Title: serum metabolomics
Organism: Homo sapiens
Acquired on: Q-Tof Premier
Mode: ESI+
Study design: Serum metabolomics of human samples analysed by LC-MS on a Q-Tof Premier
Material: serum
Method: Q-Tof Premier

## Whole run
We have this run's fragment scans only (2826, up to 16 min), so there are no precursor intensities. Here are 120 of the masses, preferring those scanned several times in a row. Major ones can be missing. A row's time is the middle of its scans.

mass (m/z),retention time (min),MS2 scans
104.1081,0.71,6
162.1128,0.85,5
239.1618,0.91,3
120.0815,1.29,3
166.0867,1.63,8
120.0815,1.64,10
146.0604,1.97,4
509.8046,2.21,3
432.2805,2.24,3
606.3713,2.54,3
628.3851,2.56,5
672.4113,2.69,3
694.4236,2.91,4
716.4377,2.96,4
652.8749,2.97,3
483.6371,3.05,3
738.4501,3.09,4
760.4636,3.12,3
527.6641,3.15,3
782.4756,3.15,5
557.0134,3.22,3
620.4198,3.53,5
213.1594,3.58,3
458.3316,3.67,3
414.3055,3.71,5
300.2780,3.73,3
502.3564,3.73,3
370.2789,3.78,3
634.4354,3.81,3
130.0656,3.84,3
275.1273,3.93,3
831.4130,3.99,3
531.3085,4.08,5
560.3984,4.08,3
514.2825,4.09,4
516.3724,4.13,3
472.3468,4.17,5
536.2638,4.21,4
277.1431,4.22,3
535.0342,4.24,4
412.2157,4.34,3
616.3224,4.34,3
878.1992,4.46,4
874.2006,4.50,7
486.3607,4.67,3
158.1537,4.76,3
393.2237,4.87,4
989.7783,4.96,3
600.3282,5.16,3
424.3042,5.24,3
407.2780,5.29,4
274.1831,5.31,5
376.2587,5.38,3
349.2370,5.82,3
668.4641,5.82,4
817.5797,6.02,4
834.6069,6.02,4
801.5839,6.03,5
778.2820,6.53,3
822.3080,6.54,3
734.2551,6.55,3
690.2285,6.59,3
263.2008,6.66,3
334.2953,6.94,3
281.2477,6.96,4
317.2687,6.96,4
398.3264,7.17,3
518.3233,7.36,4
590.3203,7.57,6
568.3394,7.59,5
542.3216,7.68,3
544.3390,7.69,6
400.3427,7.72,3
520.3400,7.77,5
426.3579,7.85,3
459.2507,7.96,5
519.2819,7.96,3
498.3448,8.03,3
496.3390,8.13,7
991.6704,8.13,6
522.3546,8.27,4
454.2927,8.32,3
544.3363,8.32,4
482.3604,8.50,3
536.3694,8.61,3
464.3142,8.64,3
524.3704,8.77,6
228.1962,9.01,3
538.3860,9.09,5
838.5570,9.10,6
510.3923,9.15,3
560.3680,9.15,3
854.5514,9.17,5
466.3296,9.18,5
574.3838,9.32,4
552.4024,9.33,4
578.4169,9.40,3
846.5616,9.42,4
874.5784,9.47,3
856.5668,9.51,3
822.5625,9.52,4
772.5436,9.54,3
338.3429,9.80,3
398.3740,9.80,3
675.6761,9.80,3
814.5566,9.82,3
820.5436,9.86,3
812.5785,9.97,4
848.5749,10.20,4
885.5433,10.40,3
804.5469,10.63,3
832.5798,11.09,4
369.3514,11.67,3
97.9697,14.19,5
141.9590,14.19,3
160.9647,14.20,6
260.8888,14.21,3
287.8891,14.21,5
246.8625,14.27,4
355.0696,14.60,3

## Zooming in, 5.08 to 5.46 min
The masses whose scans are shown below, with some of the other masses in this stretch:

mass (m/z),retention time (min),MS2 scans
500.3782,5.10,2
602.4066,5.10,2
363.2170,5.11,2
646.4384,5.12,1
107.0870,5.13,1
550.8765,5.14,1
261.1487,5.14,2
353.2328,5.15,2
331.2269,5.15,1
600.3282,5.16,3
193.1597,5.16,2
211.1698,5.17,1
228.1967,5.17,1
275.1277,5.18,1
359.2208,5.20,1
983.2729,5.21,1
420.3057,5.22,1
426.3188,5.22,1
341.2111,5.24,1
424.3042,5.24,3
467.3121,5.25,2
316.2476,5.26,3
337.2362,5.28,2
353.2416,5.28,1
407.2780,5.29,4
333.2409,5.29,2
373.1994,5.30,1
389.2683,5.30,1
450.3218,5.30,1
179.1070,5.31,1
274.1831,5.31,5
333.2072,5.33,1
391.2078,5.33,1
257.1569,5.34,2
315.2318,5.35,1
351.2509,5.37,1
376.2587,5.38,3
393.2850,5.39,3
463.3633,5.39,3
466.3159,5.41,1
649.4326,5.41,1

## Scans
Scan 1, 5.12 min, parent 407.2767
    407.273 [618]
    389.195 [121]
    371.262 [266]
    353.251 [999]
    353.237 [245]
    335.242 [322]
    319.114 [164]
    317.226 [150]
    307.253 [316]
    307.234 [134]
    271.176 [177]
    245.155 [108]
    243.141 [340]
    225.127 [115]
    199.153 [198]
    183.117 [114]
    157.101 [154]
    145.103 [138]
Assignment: Low-mass fragments fit 145.103 C11H13+.

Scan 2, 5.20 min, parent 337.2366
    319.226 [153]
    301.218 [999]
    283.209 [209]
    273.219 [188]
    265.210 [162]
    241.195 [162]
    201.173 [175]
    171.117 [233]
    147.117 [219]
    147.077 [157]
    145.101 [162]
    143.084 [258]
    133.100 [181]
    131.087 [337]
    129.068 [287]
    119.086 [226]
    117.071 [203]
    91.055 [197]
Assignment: Ion formula C20H33O4+; adduct and structure open. (p = 1.00).
Peak formulas, by exact mass: 319.226 C20H31O3+ (H2O lost) | 301.218 C20H29O2+ (2 H2O lost) | 283.209 C20H27O+ (3 H2O lost) | 241.195 C18H25+ | 171.117 C13H15+ | 147.117 C11H15+ | 145.101 C11H13+ | 131.087 C10H11+ | 119.086 C9H11+ | 117.071 C9H9+ | 91.055 C7H7+

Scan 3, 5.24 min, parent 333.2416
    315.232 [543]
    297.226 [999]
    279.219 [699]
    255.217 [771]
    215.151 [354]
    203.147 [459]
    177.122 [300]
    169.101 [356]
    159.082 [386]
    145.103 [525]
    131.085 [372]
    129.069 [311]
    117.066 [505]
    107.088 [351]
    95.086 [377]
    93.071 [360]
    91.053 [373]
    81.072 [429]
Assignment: Ion formula C21H33O3+; adduct and structure open. Some main peaks are unassigned, so the spectrum may be mixed.

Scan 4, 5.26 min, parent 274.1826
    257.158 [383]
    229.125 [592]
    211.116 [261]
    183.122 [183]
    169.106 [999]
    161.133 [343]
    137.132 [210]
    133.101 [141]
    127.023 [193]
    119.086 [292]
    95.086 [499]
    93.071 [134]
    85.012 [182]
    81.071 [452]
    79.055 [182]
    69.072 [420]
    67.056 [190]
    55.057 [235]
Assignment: Ion formula C14H28NO2S+; adduct and structure open. (p = 0.93).
Peak formulas, by exact mass: 257.158 C14H25O2S+ (NH3 lost) | 229.125 C12H21O2S+ (C2H7N lost) | 211.116 C12H19OS+ | 183.122 C11H19S+ (C3H9NO2 lost) | 169.106 C10H17S+ | 161.133 C12H17+ | 137.132 C10H17+ | 133.101 C10H13+ | 127.023 C6H7OS+ | 119.086 C9H11+ | 95.086 C7H11+ | 93.071 C7H9+ | 85.012 C4H5S+ | 81.071 C6H9+ | 79.055 C6H7+

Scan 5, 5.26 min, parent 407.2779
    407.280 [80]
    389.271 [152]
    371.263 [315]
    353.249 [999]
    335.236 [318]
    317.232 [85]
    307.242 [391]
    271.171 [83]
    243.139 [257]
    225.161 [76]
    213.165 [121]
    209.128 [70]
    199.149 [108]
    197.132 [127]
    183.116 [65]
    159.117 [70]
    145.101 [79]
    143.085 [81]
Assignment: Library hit: 3-alpha-7-beta-12-keto; C24H38O5; [M+H]+; CC(CCC(=O)O)C1CCC2C3C(O)CC4CC(O)CCC4(C)C3CC(=O)C12C. Class: Steroids and steroid derivatives.
Peak formulas, by exact mass: 407.280 C24H39O5+ (precursor) | 389.271 C24H37O4+ (H2O lost) | 353.249 C24H33O2+ (3 H2O lost) | 335.236 C24H31O+ | 317.232 C17H33O5+ (C7H6 lost) | 307.242 C23H31+ | 213.165 C16H21+ | 199.149 C15H19+ | 197.132 C15H17+ | 159.117 C12H15+ | 145.101 C11H13+ | 143.085 C11H11+

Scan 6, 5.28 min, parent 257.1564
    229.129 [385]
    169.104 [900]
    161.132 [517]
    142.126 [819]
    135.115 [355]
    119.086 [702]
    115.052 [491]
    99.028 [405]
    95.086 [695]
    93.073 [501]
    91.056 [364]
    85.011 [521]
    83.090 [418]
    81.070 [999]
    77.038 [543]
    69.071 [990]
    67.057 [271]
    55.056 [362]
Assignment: Best ion formula, uncertain: C14H25O2S+. (p = 0.72).
Peak formulas, by exact mass: 169.104 C10H17S+ (C4H8O2 lost) | 161.132 C12H17+ | 119.086 C9H11+ | 99.028 C5H7S+ | 95.086 C7H11+ | 91.056 C7H7+ | 85.011 C4H5S+ | 81.070 C6H9+ | 77.038 C6H5+ | 69.071 C5H9+

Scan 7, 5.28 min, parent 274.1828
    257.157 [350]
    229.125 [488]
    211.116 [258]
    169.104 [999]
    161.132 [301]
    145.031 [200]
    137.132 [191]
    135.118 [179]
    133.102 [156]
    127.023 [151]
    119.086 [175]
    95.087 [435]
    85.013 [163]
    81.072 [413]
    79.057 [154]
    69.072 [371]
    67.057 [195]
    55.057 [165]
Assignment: Ion formula C14H28NO2S+; adduct and structure open. (p = 0.93).
Peak formulas, by exact mass: 257.157 C14H25O2S+ (NH3 lost) | 229.125 C12H21O2S+ (C2H7N lost) | 211.116 C12H19OS+ | 169.104 C10H17S+ | 161.132 C12H17+ | 135.118 C10H15+ | 133.102 C10H13+ | 127.023 C6H7OS+ | 119.086 C9H11+ | 95.087 C7H11+ | 81.072 C6H9+

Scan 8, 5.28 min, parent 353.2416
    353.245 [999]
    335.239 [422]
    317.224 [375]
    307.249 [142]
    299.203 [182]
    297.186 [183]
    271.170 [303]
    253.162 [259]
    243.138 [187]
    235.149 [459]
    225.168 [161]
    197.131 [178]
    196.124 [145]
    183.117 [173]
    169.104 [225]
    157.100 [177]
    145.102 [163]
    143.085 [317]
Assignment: Mass differences fit 2 H2O to 317.224. Low-mass fragments fit 145.102 C11H13+.

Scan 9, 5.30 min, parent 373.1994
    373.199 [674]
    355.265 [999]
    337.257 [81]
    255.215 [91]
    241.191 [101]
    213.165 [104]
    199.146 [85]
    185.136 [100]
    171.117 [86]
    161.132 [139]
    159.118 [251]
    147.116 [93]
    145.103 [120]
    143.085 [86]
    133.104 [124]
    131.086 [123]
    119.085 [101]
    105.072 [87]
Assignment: Likely formula C20H30O5 ([M+Na]+, ion C20H30NaO5+).

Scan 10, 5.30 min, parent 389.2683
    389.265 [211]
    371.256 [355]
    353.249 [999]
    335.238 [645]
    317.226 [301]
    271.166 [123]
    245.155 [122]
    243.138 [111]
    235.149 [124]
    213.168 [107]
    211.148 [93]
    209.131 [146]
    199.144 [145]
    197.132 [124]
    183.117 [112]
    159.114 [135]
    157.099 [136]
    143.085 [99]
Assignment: Comes out with scan 5, and together they fit one molecule, C24H38O5, as [M+H]+ there and [M+H-H2O]+ here. The ion is then C24H37O4+.
Peak formulas, by exact mass: 353.249 C24H33O2+ (2 H2O lost) | 335.238 C24H31O+ (3 H2O lost) | 317.226 C24H29+ | 245.155 C16H21O2+ | 243.138 C16H19O2+ | 211.148 C16H19+ | 197.132 C15H17+ | 183.117 C14H15+ | 143.085 C11H11+

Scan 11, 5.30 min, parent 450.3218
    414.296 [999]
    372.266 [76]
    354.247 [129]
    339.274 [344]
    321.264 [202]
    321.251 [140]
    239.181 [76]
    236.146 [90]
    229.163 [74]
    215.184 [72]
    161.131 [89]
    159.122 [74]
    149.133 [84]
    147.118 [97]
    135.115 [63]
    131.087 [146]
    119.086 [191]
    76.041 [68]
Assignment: Ion formula C26H44NO5+; adduct and structure open.

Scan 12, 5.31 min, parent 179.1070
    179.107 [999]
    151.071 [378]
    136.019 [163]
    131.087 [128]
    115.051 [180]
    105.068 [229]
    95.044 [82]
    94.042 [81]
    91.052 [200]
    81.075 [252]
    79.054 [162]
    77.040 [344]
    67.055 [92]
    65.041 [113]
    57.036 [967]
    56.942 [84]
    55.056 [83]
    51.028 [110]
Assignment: Likely formula C11H14O2 ([M+H]+, ion C11H15O2+). Some main peaks are unassigned, so the spectrum may be mixed.

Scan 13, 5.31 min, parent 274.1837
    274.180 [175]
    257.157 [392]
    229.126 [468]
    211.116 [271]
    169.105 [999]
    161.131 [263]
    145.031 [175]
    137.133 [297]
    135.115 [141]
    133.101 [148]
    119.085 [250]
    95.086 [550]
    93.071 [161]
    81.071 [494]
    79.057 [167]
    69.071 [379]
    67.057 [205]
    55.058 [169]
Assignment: Ion formula C14H28NO2S+; adduct and structure open. (p = 0.93).
Peak formulas, by exact mass: 257.157 C14H25O2S+ (NH3 lost) | 229.126 C12H21O2S+ (C2H7N lost) | 211.116 C12H19OS+ | 169.105 C10H17S+ | 137.133 C10H17+ | 133.101 C10H13+ | 119.085 C9H11+ | 95.086 C7H11+ | 93.071 C7H9+ | 81.071 C6H9+ | 69.071 C5H9+

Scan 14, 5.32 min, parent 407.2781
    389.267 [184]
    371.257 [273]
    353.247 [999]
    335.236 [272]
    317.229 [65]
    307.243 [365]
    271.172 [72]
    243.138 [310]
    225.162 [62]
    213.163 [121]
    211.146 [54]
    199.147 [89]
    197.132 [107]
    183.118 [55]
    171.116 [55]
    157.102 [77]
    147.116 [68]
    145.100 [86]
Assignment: Neutral formula C24H38O5 ([M+H]+); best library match 3-alpha-7-beta-12-keto, SMILES CC(CCC(=O)O)C1CCC2C3C(O)CC4CC(O)CCC4(C)C3CC(=O)C12C. Belongs to Lipids and lipid-like molecules / Steroids and steroid derivatives.
Peak formulas, by exact mass: 389.267 C24H37O4+ (H2O lost) | 371.257 C24H35O3+ (2 H2O lost) | 353.247 C24H33O2+ (3 H2O lost) | 317.229 C24H29+ | 307.243 C23H31+ | 213.163 C16H21+ | 199.147 C15H19+ | 197.132 C15H17+ | 183.118 C14H15+ | 157.102 C12H13+ | 145.100 C11H13+

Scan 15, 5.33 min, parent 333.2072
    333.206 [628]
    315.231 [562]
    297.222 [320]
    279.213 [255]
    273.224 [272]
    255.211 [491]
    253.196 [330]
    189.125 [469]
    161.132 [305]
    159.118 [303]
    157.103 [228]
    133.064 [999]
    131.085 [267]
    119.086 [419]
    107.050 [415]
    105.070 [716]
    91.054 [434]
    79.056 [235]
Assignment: Low-mass fragments fit 159.118 C12H15+, 119.086 C9H11+, 79.056 C6H7+.

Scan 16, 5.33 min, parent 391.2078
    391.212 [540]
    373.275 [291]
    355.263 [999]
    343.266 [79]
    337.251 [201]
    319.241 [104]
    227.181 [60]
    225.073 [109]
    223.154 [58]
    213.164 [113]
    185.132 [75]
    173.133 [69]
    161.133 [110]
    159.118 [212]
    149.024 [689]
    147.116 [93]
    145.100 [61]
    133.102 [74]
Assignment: Best ion formula, uncertain: C20H32NaO6+. This ion alone may not settle the call.

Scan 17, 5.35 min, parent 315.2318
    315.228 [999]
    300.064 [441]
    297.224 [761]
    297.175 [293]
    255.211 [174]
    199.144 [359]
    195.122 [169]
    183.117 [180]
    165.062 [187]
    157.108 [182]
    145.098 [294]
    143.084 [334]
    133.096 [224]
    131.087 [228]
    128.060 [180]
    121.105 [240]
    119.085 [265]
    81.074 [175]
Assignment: Mass differences fit H2O to 297.224, C2H4O2 to 255.211. Low-mass fragments fit 131.087 C10H11+.

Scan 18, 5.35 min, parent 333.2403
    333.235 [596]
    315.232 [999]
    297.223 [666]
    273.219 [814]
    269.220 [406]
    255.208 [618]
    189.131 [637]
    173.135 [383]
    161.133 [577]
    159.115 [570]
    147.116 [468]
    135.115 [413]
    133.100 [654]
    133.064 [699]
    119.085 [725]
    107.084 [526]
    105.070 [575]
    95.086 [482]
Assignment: Candidate ion formulas, none certain: C16H33N2O5+, score 0.10. Mass differences fit H2O to 315.232, 2 H2O to 297.223, C2H4O2 to 273.219. Low-mass fragments fit 105.070 C8H9+, 95.086 C7H11+.

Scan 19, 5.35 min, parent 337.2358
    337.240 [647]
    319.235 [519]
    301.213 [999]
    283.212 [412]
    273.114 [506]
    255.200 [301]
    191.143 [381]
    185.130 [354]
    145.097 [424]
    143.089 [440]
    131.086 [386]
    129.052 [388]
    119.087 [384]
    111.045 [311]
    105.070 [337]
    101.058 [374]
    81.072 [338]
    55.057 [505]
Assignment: Likely formula C20H32O4 ([M+H]+, ion C20H33O4+). Some main peaks are unassigned, so the spectrum may be mixed.

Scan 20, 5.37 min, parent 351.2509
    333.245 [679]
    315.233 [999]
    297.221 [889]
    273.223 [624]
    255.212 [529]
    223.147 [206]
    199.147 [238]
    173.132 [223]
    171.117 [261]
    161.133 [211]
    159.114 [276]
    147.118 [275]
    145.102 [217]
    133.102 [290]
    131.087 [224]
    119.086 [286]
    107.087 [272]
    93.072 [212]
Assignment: Level 3: related to the [M+H-H2O]+ ion of aphidicolin, CC1(CO)C(O)CCC2(C)C1CCC1CC3CC12CCC3(O)CO, with +CH2O (+30.0106 Da). (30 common, 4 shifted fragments) Ion formula C21H35O4+. Treat the relationship as a lead only.
Peak formulas, by exact mass: 333.245 C21H33O3+ (H2O lost) | 315.233 C21H31O2+ (2 H2O lost) | 297.221 C21H29O+ (3 H2O lost) | 273.223 C19H29O+ (C2H6O3 lost) | 255.212 C19H27+ | 173.132 C13H17+ | 171.117 C13H15+ | 161.133 C12H17+ | 147.118 C11H15+ | 145.102 C11H13+ | 133.102 C10H13+ | 131.087 C10H11+ | 119.086 C9H11+

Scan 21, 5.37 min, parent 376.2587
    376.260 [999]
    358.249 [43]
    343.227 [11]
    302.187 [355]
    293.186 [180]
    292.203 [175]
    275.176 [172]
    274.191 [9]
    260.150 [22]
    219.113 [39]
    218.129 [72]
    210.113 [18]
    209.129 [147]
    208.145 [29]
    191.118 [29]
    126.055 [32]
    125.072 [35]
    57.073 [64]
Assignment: [M+H]+ of C21H33N3O3; best candidate, uncertain: CC(C)(C)C(=O)Nc1cc(NC(=O)C(C)(C)C)cc(NC(=O)C(C)(C)C)c1. (p = 0.69). Class: Benzene and substituted derivatives.
Peak formulas, by exact mass: 376.260 C21H34N3O3+ (precursor) | 358.249 C21H32N3O2+ (H2O lost) | 302.187 C17H24N3O2+ (C4H10O lost) | 293.186 C16H25N2O3+ (C5H9N lost) | 292.203 C16H26N3O2+ (C5H8O lost) | 275.176 C16H23N2O2+ | 219.113 C12H15N2O2+ | 218.129 C12H16N3O+ | 210.113 C11H16NO3+ | 209.129 C11H17N2O2+ | 208.145 C11H18N3O+ | 191.118 C11H15N2O+ | 126.055 C6H8NO2+ | 125.072 C6H9N2O+
Ranked candidates for C21H33N3O3 [M+H]+: CC(C)(C)C(=O)Nc1cc(NC(=O)C(C)(C)C)cc(NC(=O)C(C)(C)C)c1 (0.69) | not listed (0.31)

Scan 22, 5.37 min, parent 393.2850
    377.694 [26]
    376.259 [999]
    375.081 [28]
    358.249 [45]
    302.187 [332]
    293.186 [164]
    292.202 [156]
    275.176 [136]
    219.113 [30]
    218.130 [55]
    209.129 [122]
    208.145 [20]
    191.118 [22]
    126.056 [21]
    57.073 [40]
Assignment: Appears at about the same time as scan 21, and the two masses fit one molecule, C21H33N3O3, as [M+H]+ there and [M+NH4]+ here. [M+NH4]+ of C21H33N3O3; best candidate, uncertain: CC(C)(C)C(=O)Nc1cc(NC(=O)C(C)(C)C)cc(NC(=O)C(C)(C)C)c1. (p = 0.64). Class: Benzene and substituted derivatives.
Peak formulas, by exact mass: 376.259 C21H34N3O3+ (NH3 lost) | 358.249 C21H32N3O2+ (H2O + NH3 lost) | 293.186 C16H25N2O3+ | 292.202 C16H26N3O2+ | 275.176 C16H23N2O2+ | 218.130 C12H16N3O+ | 209.129 C11H17N2O2+
Ranked candidates for C21H33N3O3 [M+NH4]+: CC(C)(C)C(=O)Nc1cc(NC(=O)C(C)(C)C)cc(NC(=O)C(C)(C)C)c1 (0.64) | N-[3,5-bis(2-methylbutanoylamino)phenyl]-2-methylbutanamide, CCC(C)C(=O)Nc1cc(NC(=O)C(C)CC)cc(NC(=O)C(C)CC)c1 (0.05) | not listed (0.31)

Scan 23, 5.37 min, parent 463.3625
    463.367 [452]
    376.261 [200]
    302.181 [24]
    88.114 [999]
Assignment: Candidate ion formulas, none certain: C26H47N4O3+, score 0.19. Low-mass fragments fit 88.114 C5H14N+.

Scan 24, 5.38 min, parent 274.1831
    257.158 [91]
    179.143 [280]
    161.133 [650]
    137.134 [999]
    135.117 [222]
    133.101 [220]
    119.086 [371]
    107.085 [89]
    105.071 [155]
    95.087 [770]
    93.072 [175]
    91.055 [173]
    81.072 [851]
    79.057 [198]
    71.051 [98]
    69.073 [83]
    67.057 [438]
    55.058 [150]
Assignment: Best ion formula, uncertain: C14H28NO2S+. (p = 0.71).
Peak formulas, by exact mass: 257.158 C14H25O2S+ (NH3 lost) | 179.143 C12H19O+ | 161.133 C12H17+ | 137.134 C10H17+ | 135.117 C10H15+ | 133.101 C10H13+ | 119.086 C9H11+ | 107.085 C8H11+ | 105.071 C8H9+ | 95.087 C7H11+ | 93.072 C7H9+ | 91.055 C7H7+

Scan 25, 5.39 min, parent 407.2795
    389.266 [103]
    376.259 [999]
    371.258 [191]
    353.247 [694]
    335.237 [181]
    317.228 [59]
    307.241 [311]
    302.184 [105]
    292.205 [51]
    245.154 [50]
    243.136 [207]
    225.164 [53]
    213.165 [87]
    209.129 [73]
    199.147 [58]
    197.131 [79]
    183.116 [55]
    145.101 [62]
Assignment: Likely 3-alpha-7-beta-12-keto, CC(CCC(=O)O)C1CCC2C3C(O)CC4CC(O)CCC4(C)C3CC(=O)C12C (C24H38O5, [M+H]+). (p = 0.71). Class: Steroids and steroid derivatives.
Peak formulas, by exact mass: 371.258 C24H35O3+ (2 H2O lost) | 353.247 C24H33O2+ (3 H2O lost) | 335.237 C24H31O+ | 317.228 C24H29+ | 307.241 C23H31+ | 245.154 C16H21O2+ | 213.165 C16H21+ | 183.116 C14H15+ | 145.101 C11H13+
Ranked candidates for C24H38O5 [M+H]+: 3-alpha-7-beta-12-keto, CC(CCC(=O)O)C1CCC2C3C(O)CC4CC(O)CCC4(C)C3CC(=O)C12C (0.71) | not listed (0.29)

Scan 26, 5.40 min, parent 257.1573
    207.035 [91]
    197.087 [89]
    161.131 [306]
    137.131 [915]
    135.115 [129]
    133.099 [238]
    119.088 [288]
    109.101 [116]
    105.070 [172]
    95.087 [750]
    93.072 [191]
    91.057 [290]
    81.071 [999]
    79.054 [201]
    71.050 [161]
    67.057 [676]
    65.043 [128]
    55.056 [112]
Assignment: Best ion formula, uncertain: C14H25O2S+. A better scan would help confirm this.

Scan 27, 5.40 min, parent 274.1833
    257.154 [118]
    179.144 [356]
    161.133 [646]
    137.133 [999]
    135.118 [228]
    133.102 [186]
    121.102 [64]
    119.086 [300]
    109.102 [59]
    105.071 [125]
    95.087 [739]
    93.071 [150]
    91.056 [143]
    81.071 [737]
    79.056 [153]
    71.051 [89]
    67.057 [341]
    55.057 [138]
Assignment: Best ion formula, uncertain: C14H28NO2S+. (p = 0.71).
Peak formulas, by exact mass: 179.144 C12H19O+ | 161.133 C12H17+ | 137.133 C10H17+ | 135.118 C10H15+ | 133.102 C10H13+ | 121.102 C9H13+ | 119.086 C9H11+ | 109.102 C8H13+ | 105.071 C8H9+ | 95.087 C7H11+ | 93.071 C7H9+ | 91.056 C7H7+ | 81.071 C6H9+

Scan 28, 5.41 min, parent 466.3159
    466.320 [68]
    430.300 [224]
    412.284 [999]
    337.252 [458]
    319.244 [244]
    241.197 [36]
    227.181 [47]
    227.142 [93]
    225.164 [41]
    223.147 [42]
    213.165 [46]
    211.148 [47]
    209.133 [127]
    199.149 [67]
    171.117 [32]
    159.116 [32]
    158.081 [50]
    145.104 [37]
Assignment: C26H43NO6, seen as [M+H]+. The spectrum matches glycocholic acid, C1CC(O)CC2CC(O)C3C(CC(O)C4(C)C(C(C)CCC(=O)NCC(=O)O)CCC34)C12C (MSI level 2). (Lipids and lipid-like molecules > Steroids and steroid derivatives).
Peak formulas, by exact mass: 466.320 C26H44NO6+ (precursor) | 430.300 C26H40NO4+ (2 H2O lost) | 412.284 C26H38NO3+ (3 H2O lost) | 337.252 C24H33O+ | 319.244 C24H31+ | 241.197 C18H25+ | 227.181 C17H23+ | 227.142 C16H19O+ | 225.164 C17H21+ | 213.165 C16H21+ | 211.148 C16H19+ | 209.133 C16H17+ | 199.149 C15H19+ | 171.117 C13H15+ | 159.116 C12H15+ | 158.081 C7H12NO3+ from *C(C)CCC(=O)NCC(=O)O

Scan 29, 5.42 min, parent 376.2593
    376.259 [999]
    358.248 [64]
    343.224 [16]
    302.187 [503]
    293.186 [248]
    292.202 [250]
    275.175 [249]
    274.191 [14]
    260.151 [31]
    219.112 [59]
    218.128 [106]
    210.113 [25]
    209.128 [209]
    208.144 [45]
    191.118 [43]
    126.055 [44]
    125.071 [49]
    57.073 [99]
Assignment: [M+H]+ of C21H33N3O3; best candidate, uncertain: CC(C)(C)C(=O)Nc1cc(NC(=O)C(C)(C)C)cc(NC(=O)C(C)(C)C)c1. (p = 0.69). Class: Benzene and substituted derivatives.
Peak formulas, by exact mass: 376.259 C21H34N3O3+ (precursor) | 358.248 C21H32N3O2+ (H2O lost) | 302.187 C17H24N3O2+ (C4H10O lost) | 293.186 C16H25N2O3+ (C5H9N lost) | 292.202 C16H26N3O2+ (C5H8O lost) | 275.175 C16H23N2O2+ | 219.112 C12H15N2O2+ | 218.128 C12H16N3O+ | 210.113 C11H16NO3+ | 209.128 C11H17N2O2+ | 208.144 C11H18N3O+ | 191.118 C11H15N2O+ | 126.055 C6H8NO2+ | 125.071 C6H9N2O+
Ranked candidates for C21H33N3O3 [M+H]+: CC(C)(C)C(=O)Nc1cc(NC(=O)C(C)(C)C)cc(NC(=O)C(C)(C)C)c1 (0.69) | not listed (0.31)

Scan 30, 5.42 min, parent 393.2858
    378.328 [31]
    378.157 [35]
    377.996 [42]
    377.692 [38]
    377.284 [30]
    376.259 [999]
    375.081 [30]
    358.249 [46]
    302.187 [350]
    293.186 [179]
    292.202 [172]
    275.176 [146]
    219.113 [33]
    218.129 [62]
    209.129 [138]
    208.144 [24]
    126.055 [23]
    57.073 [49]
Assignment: Appears at about the same time as scan 21, and the two masses fit one molecule, C21H33N3O3, as [M+H]+ there and [M+NH4]+ here. [M+NH4]+ of C21H33N3O3; best candidate, uncertain: CC(C)(C)C(=O)Nc1cc(NC(=O)C(C)(C)C)cc(NC(=O)C(C)(C)C)c1. (p = 0.63). Class: Benzene and substituted derivatives.
Peak formulas, by exact mass: 376.259 C21H34N3O3+ (NH3 lost) | 358.249 C21H32N3O2+ (H2O + NH3 lost) | 293.186 C16H25N2O3+ | 292.202 C16H26N3O2+ | 275.176 C16H23N2O2+ | 218.129 C12H16N3O+ | 209.129 C11H17N2O2+
Ranked candidates for C21H33N3O3 [M+NH4]+: CC(C)(C)C(=O)Nc1cc(NC(=O)C(C)(C)C)cc(NC(=O)C(C)(C)C)c1 (0.63) | N-[3,5-bis(2-methylbutanoylamino)phenyl]-2-methylbutanamide, CCC(C)C(=O)Nc1cc(NC(=O)C(C)CC)cc(NC(=O)C(C)CC)c1 (0.05) | not listed (0.32)

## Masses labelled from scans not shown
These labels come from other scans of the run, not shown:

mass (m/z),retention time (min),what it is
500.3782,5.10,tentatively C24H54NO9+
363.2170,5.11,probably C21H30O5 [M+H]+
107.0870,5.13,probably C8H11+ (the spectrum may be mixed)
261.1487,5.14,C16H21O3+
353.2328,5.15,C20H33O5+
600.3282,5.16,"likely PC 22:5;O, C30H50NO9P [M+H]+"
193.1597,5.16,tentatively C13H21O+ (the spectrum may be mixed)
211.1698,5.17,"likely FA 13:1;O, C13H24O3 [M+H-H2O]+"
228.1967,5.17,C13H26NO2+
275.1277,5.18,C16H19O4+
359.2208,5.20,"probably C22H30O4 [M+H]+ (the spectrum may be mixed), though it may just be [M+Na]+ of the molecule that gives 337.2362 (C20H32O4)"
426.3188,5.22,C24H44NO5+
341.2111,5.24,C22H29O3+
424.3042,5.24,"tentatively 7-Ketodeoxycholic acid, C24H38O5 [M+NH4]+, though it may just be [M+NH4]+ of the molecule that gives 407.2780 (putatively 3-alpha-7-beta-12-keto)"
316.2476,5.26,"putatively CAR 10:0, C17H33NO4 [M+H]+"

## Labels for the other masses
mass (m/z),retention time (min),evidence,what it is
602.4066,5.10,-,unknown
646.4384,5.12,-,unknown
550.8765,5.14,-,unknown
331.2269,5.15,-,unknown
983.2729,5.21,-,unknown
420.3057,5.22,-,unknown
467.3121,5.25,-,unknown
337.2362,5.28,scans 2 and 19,probably C20H32O4 [M+H]+ (the spectrum may be mixed)
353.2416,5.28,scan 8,unknown
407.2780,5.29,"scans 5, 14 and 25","putatively 3-alpha-7-beta-12-keto, C24H38O5 [M+H]+"
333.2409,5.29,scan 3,probably C21H33O3+ (the spectrum may be mixed)
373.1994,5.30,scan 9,probably C20H30O5 [M+Na]+
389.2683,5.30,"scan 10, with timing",probably [M+H-H2O]+ of the molecule that gives 407.2780 (putatively 3-alpha-7-beta-12-keto)
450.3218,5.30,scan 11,probably C26H44NO5+
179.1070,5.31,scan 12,probably C11H14O2 [M+H]+ (the spectrum may be mixed)
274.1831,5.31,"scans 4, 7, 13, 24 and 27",C14H28NO2S+
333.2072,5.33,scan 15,unknown
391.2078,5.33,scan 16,tentatively C20H32NaO6+
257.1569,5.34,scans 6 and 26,tentatively C14H25O2S+
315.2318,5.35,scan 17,unknown
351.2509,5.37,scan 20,C21H35O4+
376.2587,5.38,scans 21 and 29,"tentatively CC(C)(C)C(=O)Nc1cc(NC(=O)C(C)(C)C)cc(NC(=O)C(C)(C)C)c1, C21H33N3O3 [M+H]+, usually a lab contaminant"
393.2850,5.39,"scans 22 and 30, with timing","probably [M+NH4]+ of the molecule that gives 376.2587 (C21H33N3O3), usually a lab contaminant"
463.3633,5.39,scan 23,unknown
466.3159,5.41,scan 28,"putatively glycocholic acid, C26H43NO6 [M+H]+"
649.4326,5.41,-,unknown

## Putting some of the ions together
- At 5.29 min, 2 masses probably come from one molecule, putatively 3-alpha-7-beta-12-keto (C24H38O5): 407.2780 [M+H]+ and 389.2683 [M+H-H2O]+.
- At 5.38 min, 2 masses probably come from one molecule, tentatively CC(C)(C)C(=O)Nc1cc(NC(=O)C(C)(C)C)cc(NC(=O)C(C)(C)C)c1 (C21H33N3O3), usually a lab contaminant: 376.2587 [M+H]+ and 393.2850 [M+NH4]+.